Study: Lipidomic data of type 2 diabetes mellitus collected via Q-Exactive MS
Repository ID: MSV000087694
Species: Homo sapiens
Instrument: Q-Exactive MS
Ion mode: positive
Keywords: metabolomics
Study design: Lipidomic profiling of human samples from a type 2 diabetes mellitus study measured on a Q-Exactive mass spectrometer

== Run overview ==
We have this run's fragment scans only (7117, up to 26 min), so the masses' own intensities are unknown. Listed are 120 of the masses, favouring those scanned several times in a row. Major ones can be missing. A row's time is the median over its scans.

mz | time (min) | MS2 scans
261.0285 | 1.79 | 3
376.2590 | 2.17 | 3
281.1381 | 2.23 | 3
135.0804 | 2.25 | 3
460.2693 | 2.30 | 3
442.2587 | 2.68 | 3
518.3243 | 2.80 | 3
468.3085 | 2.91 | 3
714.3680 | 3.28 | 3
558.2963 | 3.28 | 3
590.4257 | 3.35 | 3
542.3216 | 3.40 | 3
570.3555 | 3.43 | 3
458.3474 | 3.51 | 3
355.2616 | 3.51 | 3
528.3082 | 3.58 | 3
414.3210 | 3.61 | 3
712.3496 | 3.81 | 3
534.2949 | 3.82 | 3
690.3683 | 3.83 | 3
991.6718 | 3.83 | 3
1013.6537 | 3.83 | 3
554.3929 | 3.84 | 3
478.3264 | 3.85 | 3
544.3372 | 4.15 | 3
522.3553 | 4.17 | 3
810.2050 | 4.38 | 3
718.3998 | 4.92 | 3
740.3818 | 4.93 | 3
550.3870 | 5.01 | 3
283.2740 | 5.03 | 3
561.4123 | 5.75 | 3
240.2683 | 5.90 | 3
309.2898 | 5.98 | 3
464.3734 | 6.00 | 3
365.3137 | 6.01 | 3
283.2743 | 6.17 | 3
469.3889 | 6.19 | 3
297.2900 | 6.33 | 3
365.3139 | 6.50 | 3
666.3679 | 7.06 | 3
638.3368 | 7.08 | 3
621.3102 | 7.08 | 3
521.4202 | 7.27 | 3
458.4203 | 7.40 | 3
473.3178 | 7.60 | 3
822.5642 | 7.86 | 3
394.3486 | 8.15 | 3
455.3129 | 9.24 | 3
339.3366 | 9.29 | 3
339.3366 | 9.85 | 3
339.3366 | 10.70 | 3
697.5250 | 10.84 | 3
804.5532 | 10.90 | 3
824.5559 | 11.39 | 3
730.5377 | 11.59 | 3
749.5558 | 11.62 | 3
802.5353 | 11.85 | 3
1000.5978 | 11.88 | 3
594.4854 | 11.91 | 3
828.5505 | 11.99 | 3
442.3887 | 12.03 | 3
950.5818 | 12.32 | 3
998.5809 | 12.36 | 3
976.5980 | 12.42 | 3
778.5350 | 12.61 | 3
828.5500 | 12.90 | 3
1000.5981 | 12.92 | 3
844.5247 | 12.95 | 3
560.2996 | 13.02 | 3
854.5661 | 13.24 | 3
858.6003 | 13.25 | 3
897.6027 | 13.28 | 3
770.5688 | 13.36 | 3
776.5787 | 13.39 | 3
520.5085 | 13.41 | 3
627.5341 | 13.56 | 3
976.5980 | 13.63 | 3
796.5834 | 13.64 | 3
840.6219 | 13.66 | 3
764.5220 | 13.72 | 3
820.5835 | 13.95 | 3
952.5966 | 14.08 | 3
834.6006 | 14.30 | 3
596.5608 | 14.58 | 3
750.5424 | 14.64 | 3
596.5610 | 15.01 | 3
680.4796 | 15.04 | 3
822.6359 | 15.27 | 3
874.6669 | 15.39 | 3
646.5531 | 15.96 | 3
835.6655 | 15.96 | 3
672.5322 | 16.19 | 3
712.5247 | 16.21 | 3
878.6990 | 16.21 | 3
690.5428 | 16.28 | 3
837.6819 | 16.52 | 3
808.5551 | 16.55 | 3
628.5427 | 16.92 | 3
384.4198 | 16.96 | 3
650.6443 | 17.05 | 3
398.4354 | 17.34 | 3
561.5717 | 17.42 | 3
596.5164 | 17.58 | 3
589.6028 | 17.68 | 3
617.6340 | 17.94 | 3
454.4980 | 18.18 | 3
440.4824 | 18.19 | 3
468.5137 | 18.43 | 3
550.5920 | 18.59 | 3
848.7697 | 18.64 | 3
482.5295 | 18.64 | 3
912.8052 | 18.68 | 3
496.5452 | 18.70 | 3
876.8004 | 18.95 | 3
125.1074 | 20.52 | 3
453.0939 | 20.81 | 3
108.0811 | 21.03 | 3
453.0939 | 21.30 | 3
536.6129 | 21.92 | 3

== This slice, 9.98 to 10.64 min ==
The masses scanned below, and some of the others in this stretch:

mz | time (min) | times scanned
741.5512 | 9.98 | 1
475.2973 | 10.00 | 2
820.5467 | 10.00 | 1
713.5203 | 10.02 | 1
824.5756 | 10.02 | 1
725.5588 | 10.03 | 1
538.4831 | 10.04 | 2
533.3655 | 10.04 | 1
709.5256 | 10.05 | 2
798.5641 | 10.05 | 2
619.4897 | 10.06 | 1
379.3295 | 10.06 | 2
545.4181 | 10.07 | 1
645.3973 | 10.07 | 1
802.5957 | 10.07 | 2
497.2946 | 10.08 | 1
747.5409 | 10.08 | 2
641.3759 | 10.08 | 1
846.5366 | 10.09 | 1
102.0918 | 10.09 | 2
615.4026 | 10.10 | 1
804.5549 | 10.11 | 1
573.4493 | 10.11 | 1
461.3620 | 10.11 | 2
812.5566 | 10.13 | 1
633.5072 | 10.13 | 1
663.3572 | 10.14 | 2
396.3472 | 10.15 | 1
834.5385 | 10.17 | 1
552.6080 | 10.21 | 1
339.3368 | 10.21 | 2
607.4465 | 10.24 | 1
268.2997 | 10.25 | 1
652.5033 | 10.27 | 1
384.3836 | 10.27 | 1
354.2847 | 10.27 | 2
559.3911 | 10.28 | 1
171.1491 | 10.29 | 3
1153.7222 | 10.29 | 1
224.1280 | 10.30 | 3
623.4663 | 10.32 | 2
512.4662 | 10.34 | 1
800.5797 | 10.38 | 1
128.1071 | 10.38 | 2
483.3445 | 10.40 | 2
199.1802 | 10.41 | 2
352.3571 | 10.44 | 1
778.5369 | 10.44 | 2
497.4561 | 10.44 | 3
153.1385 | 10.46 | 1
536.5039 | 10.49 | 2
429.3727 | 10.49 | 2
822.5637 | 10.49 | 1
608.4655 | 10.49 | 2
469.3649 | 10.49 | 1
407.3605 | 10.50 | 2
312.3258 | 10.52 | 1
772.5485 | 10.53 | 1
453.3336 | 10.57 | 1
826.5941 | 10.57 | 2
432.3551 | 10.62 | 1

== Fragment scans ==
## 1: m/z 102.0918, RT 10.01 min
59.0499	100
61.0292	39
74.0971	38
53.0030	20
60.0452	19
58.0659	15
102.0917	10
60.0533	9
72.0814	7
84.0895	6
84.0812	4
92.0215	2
Ion formula probably C5H12NO+.
Peak formulas, by exact mass:
58.0659: C3H8N+ (loss of C2H4O)
59.0499: C3H7O+ (loss of C2H5N)
60.0452: C2H6NO+ (loss of C3H6)
72.0814: C4H10N+ (loss of CH2O)
74.0971: C4H12N+ (loss of CO)
84.0812: C5H10N+ (loss of H2O)
102.0917: C5H12NO+ (precursor)

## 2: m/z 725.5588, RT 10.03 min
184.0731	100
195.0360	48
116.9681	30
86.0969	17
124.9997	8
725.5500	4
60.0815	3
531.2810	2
Probably SM 36:4;O2, C41H77N2O6P, as [M+H]+.
Peak formulas, by exact mass:
86.0969: C5H12N+
124.9997: C2H6O4P+
184.0731: C5H15NO4P+

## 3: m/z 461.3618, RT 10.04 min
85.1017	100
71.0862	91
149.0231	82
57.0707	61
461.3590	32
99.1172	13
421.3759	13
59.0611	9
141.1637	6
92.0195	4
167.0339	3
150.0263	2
[M+H]+ of C29H48O4; a weak lead is CC(C)CCCCCCCCOC(=O)c1ccccc1C(=O)OCCCCCCCC(C)C or something close to it. Class: Benzene and substituted derivatives.
Peak formulas, by exact mass:
57.0707: C4H9+
71.0862: C5H11+
85.1017: C6H13+
99.1172: C7H15+
141.1637: C10H21+
149.0231: C8H5O3+
461.3590: C29H49O4+ (precursor)
Candidates for C29H48O4 [M+H]+, with the chance of each:
CC(C)CCCCCCCCOC(=O)c1ccccc1C(=O)OCCCCCCCC(C)C, p=0.16
1-O-decyl 2-O-undecyl benzene-1,2-dicarboxylate, CCCCCCCCCCCOC(=O)c1ccccc1C(=O)OCCCCCCCCCC, p=0.08
CC(C)CCCCCCCCCCOC(=O)c1ccccc1C(=O)OCCCCCC(C)C, p=0.05
1-O-decyl 2-O-(9-methyldecyl) benzene-1,2-dicarboxylate, CCCCCCCCCCOC(=O)c1ccccc1C(=O)OCCCCCCCCC(C)C, p=0.04
2-O-(8-methylnonyl) 1-O-undecyl benzene-1,2-dicarboxylate, CCCCCCCCCCCOC(=O)c1ccccc1C(=O)OCCCCCCCC(C)C, p=0.03
something else, p=0.64

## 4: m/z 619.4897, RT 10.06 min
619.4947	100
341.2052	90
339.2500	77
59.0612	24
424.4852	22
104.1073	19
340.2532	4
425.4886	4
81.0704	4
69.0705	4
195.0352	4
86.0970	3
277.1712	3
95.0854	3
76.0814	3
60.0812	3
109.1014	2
Ion formula probably C36H68NaO6+. Another ion of the same compound would help confirm this.

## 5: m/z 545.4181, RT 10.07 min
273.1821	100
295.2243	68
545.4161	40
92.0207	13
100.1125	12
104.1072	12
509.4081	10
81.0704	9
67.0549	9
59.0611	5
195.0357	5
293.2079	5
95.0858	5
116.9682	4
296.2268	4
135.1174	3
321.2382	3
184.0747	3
Low-mass fragments fit 104.1072 C5H14NO+, 100.1125 C6H14N+, 81.0704 C6H9+, 67.0549 C5H7+.

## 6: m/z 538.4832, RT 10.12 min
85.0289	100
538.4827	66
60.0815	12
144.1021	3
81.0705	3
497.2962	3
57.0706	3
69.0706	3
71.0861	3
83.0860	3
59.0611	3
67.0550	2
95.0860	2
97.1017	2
Composition C33H64NO4+; not identified further.
Peak formulas, by exact mass:
60.0815: C3H10N+
85.0289: C4H5O2+
538.4827: C33H64NO4+ (precursor)

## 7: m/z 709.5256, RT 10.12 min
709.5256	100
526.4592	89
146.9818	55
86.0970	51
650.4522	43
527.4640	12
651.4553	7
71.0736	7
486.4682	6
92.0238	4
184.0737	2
Likely formula C38H75N2O6P ([M+Na]+, ion C38H75N2NaO6P+). Class: Sphingolipids.
Peak formulas, by exact mass:
86.0970: C5H12N+
146.9818: C2H5NaO4P+
486.4682: C33H60NO+
526.4592: C33H61NNaO2+
650.4522: C35H66NNaO6P+ (loss of C3H9N)
709.5256: C38H75N2NaO6P+ (precursor)

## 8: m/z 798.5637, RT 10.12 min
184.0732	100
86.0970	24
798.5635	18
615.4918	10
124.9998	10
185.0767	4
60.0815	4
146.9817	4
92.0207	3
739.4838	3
Lipid PC 36:4;O (C44H80NO9P, [M+H]+); chains and positions are not fixed.
Peak formulas, by exact mass:
86.0970: C5H12N+
124.9998: C2H6O4P+
184.0732: C5H15NO4P+
615.4918: C39H68O3P+
798.5635: C44H81NO9P+ (precursor)

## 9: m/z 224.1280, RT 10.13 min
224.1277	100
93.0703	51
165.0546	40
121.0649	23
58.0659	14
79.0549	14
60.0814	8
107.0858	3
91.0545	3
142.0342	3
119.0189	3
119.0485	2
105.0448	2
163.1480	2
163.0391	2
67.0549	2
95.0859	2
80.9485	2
Composition C12H18NO3+; not identified further.
Peak formulas, by exact mass:
58.0659: C3H8N+
60.0814: C3H10N+
67.0549: C5H7+
79.0549: C6H7+
91.0545: C7H7+
93.0703: C7H9+
107.0858: C8H11+
119.0485: C8H7O+
121.0649: C8H9O+
165.0546: C9H9O3+ (loss of C3H9N)
224.1277: C12H18NO3+ (precursor)
Candidates for C12H18NO3 [M]+, with the chance of each:
tyrosine betaine, C[N+](C)(C)C(Cc1ccc(O)cc1)C(=O)O, p=0.10
C[N+](C)(C)CC(OC(=O)O)c1ccccc1 (in silico), p=0.05
something else, p=0.85

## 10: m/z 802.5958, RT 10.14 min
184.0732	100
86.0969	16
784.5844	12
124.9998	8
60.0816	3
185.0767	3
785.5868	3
Lipid PC 36:2;O (C44H84NO9P, [M+H]+); chains and positions are not fixed.
Peak formulas, by exact mass:
86.0969: C5H12N+
124.9998: C2H6O4P+
184.0732: C5H15NO4P+
784.5844: C44H83NO8P+ (loss of H2O)

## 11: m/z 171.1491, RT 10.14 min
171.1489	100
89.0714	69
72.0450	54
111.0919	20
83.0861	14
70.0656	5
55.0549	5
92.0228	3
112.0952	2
Likely formula C9H18N2O ([M+H]+, ion C9H19N2O+).
Peak formulas, by exact mass:
55.0549: C4H7+
70.0656: C4H8N+
72.0450: C3H6NO+ (loss of C6H13N)
83.0861: C6H11+ (loss of C3H8N2O)
89.0714: C3H9N2O+ (loss of C6H10)
111.0919: C6H11N2+ (loss of C3H8O)
171.1489: C9H19N2O+ (precursor)
Candidates for C9H18N2O [M+H]+, with the chance of each:
3-Cyclohexyl-1,1-dimethylurea, CN(C)C(=O)NC1CCCCC1, p=0.28
something else, p=0.72

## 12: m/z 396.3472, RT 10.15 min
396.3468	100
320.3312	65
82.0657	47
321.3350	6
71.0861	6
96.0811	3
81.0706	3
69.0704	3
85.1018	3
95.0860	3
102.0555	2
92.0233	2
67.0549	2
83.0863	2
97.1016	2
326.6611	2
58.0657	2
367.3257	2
Ion formula probably C24H46NO3+.
Peak formulas, by exact mass:
69.0704: C5H9+
71.0861: C5H11+
81.0706: C6H9+
82.0657: C5H8N+
85.1018: C6H13+
96.0811: C6H10N+
320.3312: C22H42N+ (loss of C2H4O3)
396.3468: C24H46NO3+ (precursor)

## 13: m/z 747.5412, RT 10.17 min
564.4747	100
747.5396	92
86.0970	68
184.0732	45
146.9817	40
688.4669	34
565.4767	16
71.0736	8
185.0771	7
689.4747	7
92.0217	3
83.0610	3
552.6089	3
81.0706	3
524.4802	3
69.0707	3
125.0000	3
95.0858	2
Elutes with scan 2, and the two masses fit one molecule, C41H77N2O6P, as [M+H]+ there and [M+Na]+ here. So this ion is probably C41H77N2NaO6P+.
Peak formulas, by exact mass:
86.0970: C5H12N+
146.9817: C2H5NaO4P+
747.5396: C41H77N2NaO6P+ (precursor)

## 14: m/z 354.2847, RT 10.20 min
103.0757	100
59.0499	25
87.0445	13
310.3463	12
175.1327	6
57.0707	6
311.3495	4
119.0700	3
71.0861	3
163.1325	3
Likely formula C17H36O6 ([M+NH4]+, ion C17H40NO6+).
Peak formulas, by exact mass:
57.0707: C4H9+
59.0499: C3H7O+
87.0445: C4H7O2+
103.0757: C5H11O2+
175.1327: C9H19O3+
Candidates for C17H36O6 [M+NH4]+, with the chance of each:
CCCCOCCOCCOCOCCOCCOCCCC, p=0.42
something else, p=0.58

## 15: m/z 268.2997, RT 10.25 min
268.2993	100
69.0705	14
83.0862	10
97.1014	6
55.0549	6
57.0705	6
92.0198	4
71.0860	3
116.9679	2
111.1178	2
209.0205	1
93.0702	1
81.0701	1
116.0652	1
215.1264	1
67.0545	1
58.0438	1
Composition C18H38N+; not identified further. Class: Harmala alkaloids.
Peak formulas, by exact mass:
55.0549: C4H7+
57.0705: C4H9+
67.0545: C5H7+
69.0705: C5H9+
71.0860: C5H11+
81.0701: C6H9+
83.0862: C6H11+
97.1014: C7H13+
111.1178: C8H15+
268.2993: C18H38N+ (precursor)

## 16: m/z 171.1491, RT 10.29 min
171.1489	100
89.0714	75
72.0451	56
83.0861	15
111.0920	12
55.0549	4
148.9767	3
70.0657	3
Likely formula C9H18N2O ([M+H]+, ion C9H19N2O+).
Peak formulas, by exact mass:
55.0549: C4H7+
70.0657: C4H8N+
72.0451: C3H6NO+ (loss of C6H13N)
83.0861: C6H11+ (loss of C3H8N2O)
89.0714: C3H9N2O+ (loss of C6H10)
111.0920: C6H11N2+ (loss of C3H8O)
171.1489: C9H19N2O+ (precursor)
Candidates for C9H18N2O [M+H]+, with the chance of each:
3-Cyclohexyl-1,1-dimethylurea, CN(C)C(=O)NC1CCCCC1, p=0.28
something else, p=0.72

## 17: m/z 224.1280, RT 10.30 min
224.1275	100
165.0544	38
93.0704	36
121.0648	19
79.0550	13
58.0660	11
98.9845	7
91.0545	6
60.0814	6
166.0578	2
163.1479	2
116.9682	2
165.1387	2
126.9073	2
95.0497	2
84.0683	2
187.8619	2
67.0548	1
Composition C12H18NO3+; not identified further.
Peak formulas, by exact mass:
58.0660: C3H8N+
60.0814: C3H10N+
79.0550: C6H7+
91.0545: C7H7+
93.0704: C7H9+
95.0497: C6H7O+
121.0648: C8H9O+
165.0544: C9H9O3+ (loss of C3H9N)
224.1275: C12H18NO3+ (precursor)
Candidates for C12H18NO3 [M]+, with the chance of each:
tyrosine betaine, C[N+](C)(C)C(Cc1ccc(O)cc1)C(=O)O, p=0.10
C[N+](C)(C)CC(OC(=O)O)c1ccccc1 (in silico), p=0.05
something else, p=0.85

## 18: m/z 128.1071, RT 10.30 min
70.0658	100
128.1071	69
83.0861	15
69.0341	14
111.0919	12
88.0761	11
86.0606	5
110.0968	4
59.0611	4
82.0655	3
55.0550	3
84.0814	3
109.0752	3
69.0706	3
Composition C7H14NO+; not identified further.
Peak formulas, by exact mass:
69.0341: C4H5O+ (loss of C3H9N)
70.0658: C4H8N+ (loss of C3H6O)
83.0861: C6H11+ (loss of CH3NO)
86.0606: C4H8NO+ (loss of C3H6)
88.0761: C4H10NO+ (loss of C3H4)
110.0968: C7H12N+ (loss of H2O)
128.1071: C7H14NO+ (precursor)

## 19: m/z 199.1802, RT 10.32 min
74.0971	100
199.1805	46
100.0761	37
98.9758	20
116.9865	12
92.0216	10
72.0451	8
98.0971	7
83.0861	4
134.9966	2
Likely formula C11H22N2O ([M+H]+, ion C11H23N2O+).
Peak formulas, by exact mass:
72.0451: C3H6NO+
74.0971: C4H12N+
98.0971: C6H12N+
100.0761: C5H10NO+ (loss of C6H13N)
199.1805: C11H23N2O+ (precursor)
Candidates for C11H22N2O [M+H]+, with the chance of each:
3-cyclohexyl-1,1-diethylurea, CCN(CC)C(=O)NC1CCCCC1, p=0.14
something else, p=0.86

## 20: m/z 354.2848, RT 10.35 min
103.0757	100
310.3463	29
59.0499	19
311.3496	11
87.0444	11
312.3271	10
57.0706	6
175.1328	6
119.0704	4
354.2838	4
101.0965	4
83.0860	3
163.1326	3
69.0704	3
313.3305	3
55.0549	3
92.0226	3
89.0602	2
Likely formula C17H36O6 ([M+NH4]+, ion C17H40NO6+). Class: Organooxygen compounds.
Peak formulas, by exact mass:
57.0706: C4H9+
59.0499: C3H7O+
87.0444: C4H7O2+
103.0757: C5H11O2+
119.0704: C5H11O3+
175.1328: C9H19O3+
354.2838: C17H40NO6+ (precursor)
Candidates for C17H36O6 [M+NH4]+, with the chance of each:
CCCCOCCOCCOCOCCOCCOCCCC, p=0.41
something else, p=0.59

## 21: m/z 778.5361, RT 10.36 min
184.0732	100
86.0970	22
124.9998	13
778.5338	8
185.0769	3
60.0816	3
[M+H]+ of PC 36:6, C44H76NO8P (rule-based lipid annotation). Sum composition; the individual chains are not resolved.
Peak formulas, by exact mass:
86.0970: C5H12N+
124.9998: C2H6O4P+
184.0732: C5H15NO4P+
778.5338: C44H77NO8P+ (precursor)

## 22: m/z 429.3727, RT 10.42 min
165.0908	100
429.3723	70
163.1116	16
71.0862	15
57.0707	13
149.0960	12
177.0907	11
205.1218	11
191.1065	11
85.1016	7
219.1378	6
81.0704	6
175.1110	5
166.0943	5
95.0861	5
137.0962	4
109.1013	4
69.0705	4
Composition C29H49O2+; not identified further. Class: Prenol lipids.
Peak formulas, by exact mass:
57.0707: C4H9+
71.0862: C5H11+
81.0704: C6H9+
85.1016: C6H13+
95.0861: C7H11+
137.0962: C9H13O+
149.0960: C10H13O+
163.1116: C11H15O+
165.0908: C10H13O2+
177.0907: C11H13O2+
191.1065: C12H15O2+
219.1378: C14H19O2+
429.3723: C29H49O2+ (precursor)
Candidates, with the chance of each:
Cc1c(C)c2c(c(C)c1O)C=CC(C)(CCCC(C)CCCC(C)CCCC(C)C)O2 as [M+H]+, p=0.12
Tocopherylquinone, CC1=C(C)C(=O)C(CCC(C)(O)CCCC(C)CCCC(C)CCCC(C)C)=C(C)C1=O as [M+H-H2O]+, p=0.09
Cc1c(C)c2c(c(C)c1O)CCC(C)(CCCC(C)CCCC(C)CCCC(C)(C)O)O2 as [M+H-H2O]+, p=0.04
13-hydroxy-alpha-tocopherol, Cc1c(C)c2c(c(C)c1O)CCC(C)(CCCC(C)CCCC(C)CCCC(C)CO)O2 as [M+H-H2O]+, p=0.03
something else, p=0.72

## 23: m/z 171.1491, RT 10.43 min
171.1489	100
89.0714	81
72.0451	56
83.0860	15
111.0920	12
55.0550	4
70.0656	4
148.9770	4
Likely formula C9H18N2O ([M+H]+, ion C9H19N2O+).
Peak formulas, by exact mass:
55.0550: C4H7+
70.0656: C4H8N+
72.0451: C3H6NO+ (loss of C6H13N)
83.0860: C6H11+ (loss of C3H8N2O)
89.0714: C3H9N2O+ (loss of C6H10)
111.0920: C6H11N2+ (loss of C3H8O)
171.1489: C9H19N2O+ (precursor)
Candidates for C9H18N2O [M+H]+, with the chance of each:
3-Cyclohexyl-1,1-dimethylurea, CN(C)C(=O)NC1CCCCC1, p=0.28
something else, p=0.72

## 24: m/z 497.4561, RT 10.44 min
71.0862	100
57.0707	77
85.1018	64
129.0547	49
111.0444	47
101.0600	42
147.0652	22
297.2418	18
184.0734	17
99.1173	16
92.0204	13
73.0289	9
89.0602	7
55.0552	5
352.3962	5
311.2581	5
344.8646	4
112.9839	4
Composition C31H61O4+; not identified further. Class: Fatty Acyls.
Peak formulas, by exact mass:
55.0552: C4H7+
57.0707: C4H9+
71.0862: C5H11+
73.0289: C3H5O2+
85.1018: C6H13+
99.1173: C7H15+
101.0600: C5H9O2+
111.0444: C6H7O2+
129.0547: C6H9O3+
147.0652: C6H11O4+
311.2581: C19H35O3+

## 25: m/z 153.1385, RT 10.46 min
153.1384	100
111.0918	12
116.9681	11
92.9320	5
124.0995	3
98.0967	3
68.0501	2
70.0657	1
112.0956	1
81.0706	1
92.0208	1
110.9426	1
Composition C9H17N2+; not identified further.
Peak formulas, by exact mass:
68.0501: C4H6N+ (loss of C5H11N)
70.0657: C4H8N+ (loss of C5H9N)
81.0706: C6H9+ (loss of C3H8N2)
98.0967: C6H12N+ (loss of C3H5N)
111.0918: C6H11N2+ (loss of C3H6)
153.1384: C9H17N2+ (precursor)

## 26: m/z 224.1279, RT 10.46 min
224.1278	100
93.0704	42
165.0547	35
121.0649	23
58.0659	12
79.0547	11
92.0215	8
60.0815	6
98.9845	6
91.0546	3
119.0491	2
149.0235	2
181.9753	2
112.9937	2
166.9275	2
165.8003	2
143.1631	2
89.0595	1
Composition C12H18NO3+; not identified further.
Peak formulas, by exact mass:
58.0659: C3H8N+
60.0815: C3H10N+
79.0547: C6H7+
91.0546: C7H7+
93.0704: C7H9+
119.0491: C8H7O+
121.0649: C8H9O+
165.0547: C9H9O3+ (loss of C3H9N)
224.1278: C12H18NO3+ (precursor)
Candidates for C12H18NO3 [M]+, with the chance of each:
tyrosine betaine, C[N+](C)(C)C(Cc1ccc(O)cc1)C(=O)O, p=0.10
C[N+](C)(C)CC(OC(=O)O)c1ccccc1 (in silico), p=0.05
something else, p=0.85

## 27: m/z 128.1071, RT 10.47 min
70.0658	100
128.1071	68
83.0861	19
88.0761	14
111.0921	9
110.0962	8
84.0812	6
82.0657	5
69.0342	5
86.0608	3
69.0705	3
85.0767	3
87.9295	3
Composition C7H14NO+; not identified further.
Peak formulas, by exact mass:
69.0342: C4H5O+ (loss of C3H9N)
70.0658: C4H8N+ (loss of C3H6O)
82.0657: C5H8N+ (loss of C2H6O)
83.0861: C6H11+ (loss of CH3NO)
84.0812: C5H10N+ (loss of C2H4O)
88.0761: C4H10NO+ (loss of C3H4)
110.0962: C7H12N+ (loss of H2O)
128.1071: C7H14NO+ (precursor)

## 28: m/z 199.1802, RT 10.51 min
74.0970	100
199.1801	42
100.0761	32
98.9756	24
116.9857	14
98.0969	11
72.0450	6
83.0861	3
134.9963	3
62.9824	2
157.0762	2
Likely formula C11H22N2O ([M+H]+, ion C11H23N2O+).
Peak formulas, by exact mass:
72.0450: C3H6NO+
74.0970: C4H12N+
98.0969: C6H12N+
100.0761: C5H10NO+ (loss of C6H13N)
199.1801: C11H23N2O+ (precursor)
Candidates for C11H22N2O [M+H]+, with the chance of each:
3-cyclohexyl-1,1-diethylurea, CCN(CC)C(=O)NC1CCCCC1, p=0.14
something else, p=0.86

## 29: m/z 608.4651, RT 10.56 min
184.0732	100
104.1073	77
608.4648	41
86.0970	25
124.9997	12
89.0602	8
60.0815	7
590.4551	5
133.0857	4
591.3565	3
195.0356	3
Level 3: LPC 24:0 | C32H66NO7P | [M+H]+.
Peak formulas, by exact mass:
60.0815: C3H10N+
86.0970: C5H12N+
104.1073: C5H14NO+
124.9997: C2H6O4P+
184.0732: C5H15NO4P+
590.4551: C32H65NO6P+ (loss of H2O)
608.4648: C32H67NO7P+ (precursor)

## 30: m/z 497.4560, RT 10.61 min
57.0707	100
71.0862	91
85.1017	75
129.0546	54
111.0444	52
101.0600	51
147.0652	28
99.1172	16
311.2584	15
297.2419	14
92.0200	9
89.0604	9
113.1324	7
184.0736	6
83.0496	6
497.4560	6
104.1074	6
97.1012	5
Composition C31H61O4+; not identified further. Class: Fatty Acyls.
Peak formulas, by exact mass:
57.0707: C4H9+
71.0862: C5H11+
83.0496: C5H7O+
85.1017: C6H13+
97.1012: C7H13+
99.1172: C7H15+
101.0600: C5H9O2+
111.0444: C6H7O2+
113.1324: C8H17+
129.0546: C6H9O3+
147.0652: C6H11O4+
311.2584: C19H35O3+
497.4560: C31H61O4+ (precursor)

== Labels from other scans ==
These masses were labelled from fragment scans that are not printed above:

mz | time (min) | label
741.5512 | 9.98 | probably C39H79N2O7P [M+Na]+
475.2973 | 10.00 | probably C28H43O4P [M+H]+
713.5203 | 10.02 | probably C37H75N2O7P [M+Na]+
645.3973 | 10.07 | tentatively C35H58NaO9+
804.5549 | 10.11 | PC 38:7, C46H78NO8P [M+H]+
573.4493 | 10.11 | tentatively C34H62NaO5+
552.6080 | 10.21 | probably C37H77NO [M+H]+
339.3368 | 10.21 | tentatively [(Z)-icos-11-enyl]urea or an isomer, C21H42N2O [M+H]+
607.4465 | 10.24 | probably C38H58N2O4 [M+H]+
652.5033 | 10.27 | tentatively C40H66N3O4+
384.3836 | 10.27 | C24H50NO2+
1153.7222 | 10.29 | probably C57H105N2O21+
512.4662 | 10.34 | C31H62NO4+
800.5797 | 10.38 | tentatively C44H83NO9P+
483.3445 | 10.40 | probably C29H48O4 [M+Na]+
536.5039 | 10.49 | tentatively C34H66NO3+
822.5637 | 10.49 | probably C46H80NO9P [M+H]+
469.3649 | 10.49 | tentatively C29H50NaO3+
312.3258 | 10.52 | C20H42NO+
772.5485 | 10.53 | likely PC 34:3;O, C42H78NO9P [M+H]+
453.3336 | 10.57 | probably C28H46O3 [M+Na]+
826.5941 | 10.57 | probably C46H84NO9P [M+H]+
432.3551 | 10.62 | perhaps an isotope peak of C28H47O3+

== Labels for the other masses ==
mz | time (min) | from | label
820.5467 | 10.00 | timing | probably [M+Na]+ of the molecule that gives 798.5641 (PC 36:4;O)
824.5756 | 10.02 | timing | probably [M+Na]+ of the molecule that gives 802.5957 (PC 36:2;O)
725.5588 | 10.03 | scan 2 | likely SM 36:4;O2, C41H77N2O6P [M+H]+
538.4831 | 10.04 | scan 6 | C33H64NO4+
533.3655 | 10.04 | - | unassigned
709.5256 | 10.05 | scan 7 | probably C38H75N2O6P [M+Na]+
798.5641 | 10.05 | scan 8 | PC 36:4;O, C44H80NO9P [M+H]+
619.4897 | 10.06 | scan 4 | tentatively C36H68NaO6+
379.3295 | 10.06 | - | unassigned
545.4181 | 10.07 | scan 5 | unassigned
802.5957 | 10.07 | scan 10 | PC 36:2;O, C44H84NO9P [M+H]+
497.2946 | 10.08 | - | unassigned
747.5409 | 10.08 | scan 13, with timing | probably [M+Na]+ of the molecule that gives 725.5588 (likely SM 36:4;O2)
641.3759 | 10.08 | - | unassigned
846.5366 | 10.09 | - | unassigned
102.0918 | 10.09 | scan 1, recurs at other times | tentatively C5H12NO+ (perhaps background, or a peak's tail)
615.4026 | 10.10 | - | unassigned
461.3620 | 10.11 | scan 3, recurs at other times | tentatively CC(C)CCCCCCCCOC(=O)c1ccccc1C(=O)OCCCCCCCC(C)C or an isomer, C29H48O4 [M+H]+, usually a lab contaminant (perhaps background, or a peak's tail)
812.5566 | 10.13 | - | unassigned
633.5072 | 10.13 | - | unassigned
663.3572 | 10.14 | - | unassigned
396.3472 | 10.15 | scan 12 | tentatively C24H46NO3+
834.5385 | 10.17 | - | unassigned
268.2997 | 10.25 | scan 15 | C18H38N+
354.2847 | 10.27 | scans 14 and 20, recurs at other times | probably C17H36O6 [M+NH4]+ (perhaps background, or a peak's tail)
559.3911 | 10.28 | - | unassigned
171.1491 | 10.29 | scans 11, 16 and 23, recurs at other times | probably C9H18N2O [M+H]+ (perhaps background, or a peak's tail)
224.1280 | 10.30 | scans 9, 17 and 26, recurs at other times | C12H18NO3+ (perhaps background, or a peak's tail)
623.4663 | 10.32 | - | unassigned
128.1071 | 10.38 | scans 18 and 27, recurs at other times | C7H14NO+ (perhaps background, or a peak's tail)
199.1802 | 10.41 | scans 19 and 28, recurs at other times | probably C11H22N2O [M+H]+ (perhaps background, or a peak's tail)
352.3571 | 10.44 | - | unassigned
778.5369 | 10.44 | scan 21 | PC 36:6, C44H76NO8P [M+H]+
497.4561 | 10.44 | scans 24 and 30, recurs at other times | C31H61O4+ (perhaps background, or a peak's tail)
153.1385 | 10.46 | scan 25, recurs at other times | C9H17N2+ (perhaps background, or a peak's tail)
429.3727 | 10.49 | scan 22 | C29H49O2+
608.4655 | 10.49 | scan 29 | LPC 24:0, C32H66NO7P [M+H]+
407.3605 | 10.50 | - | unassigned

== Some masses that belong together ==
- At 10.03 min, 2 masses probably come from one molecule, likely SM 36:4;O2 (C41H77N2O6P): 725.5588 [M+H]+ and 747.5409 [M+Na]+.
- At 10.05 min, 2 masses probably come from one molecule, PC 36:4;O (C44H80NO9P): 798.5641 [M+H]+ and 820.5467 [M+Na]+.
- At 10.07 min, 2 masses probably come from one molecule, PC 36:2;O (C44H84NO9P): 802.5957 [M+H]+ and 824.5756 [M+Na]+.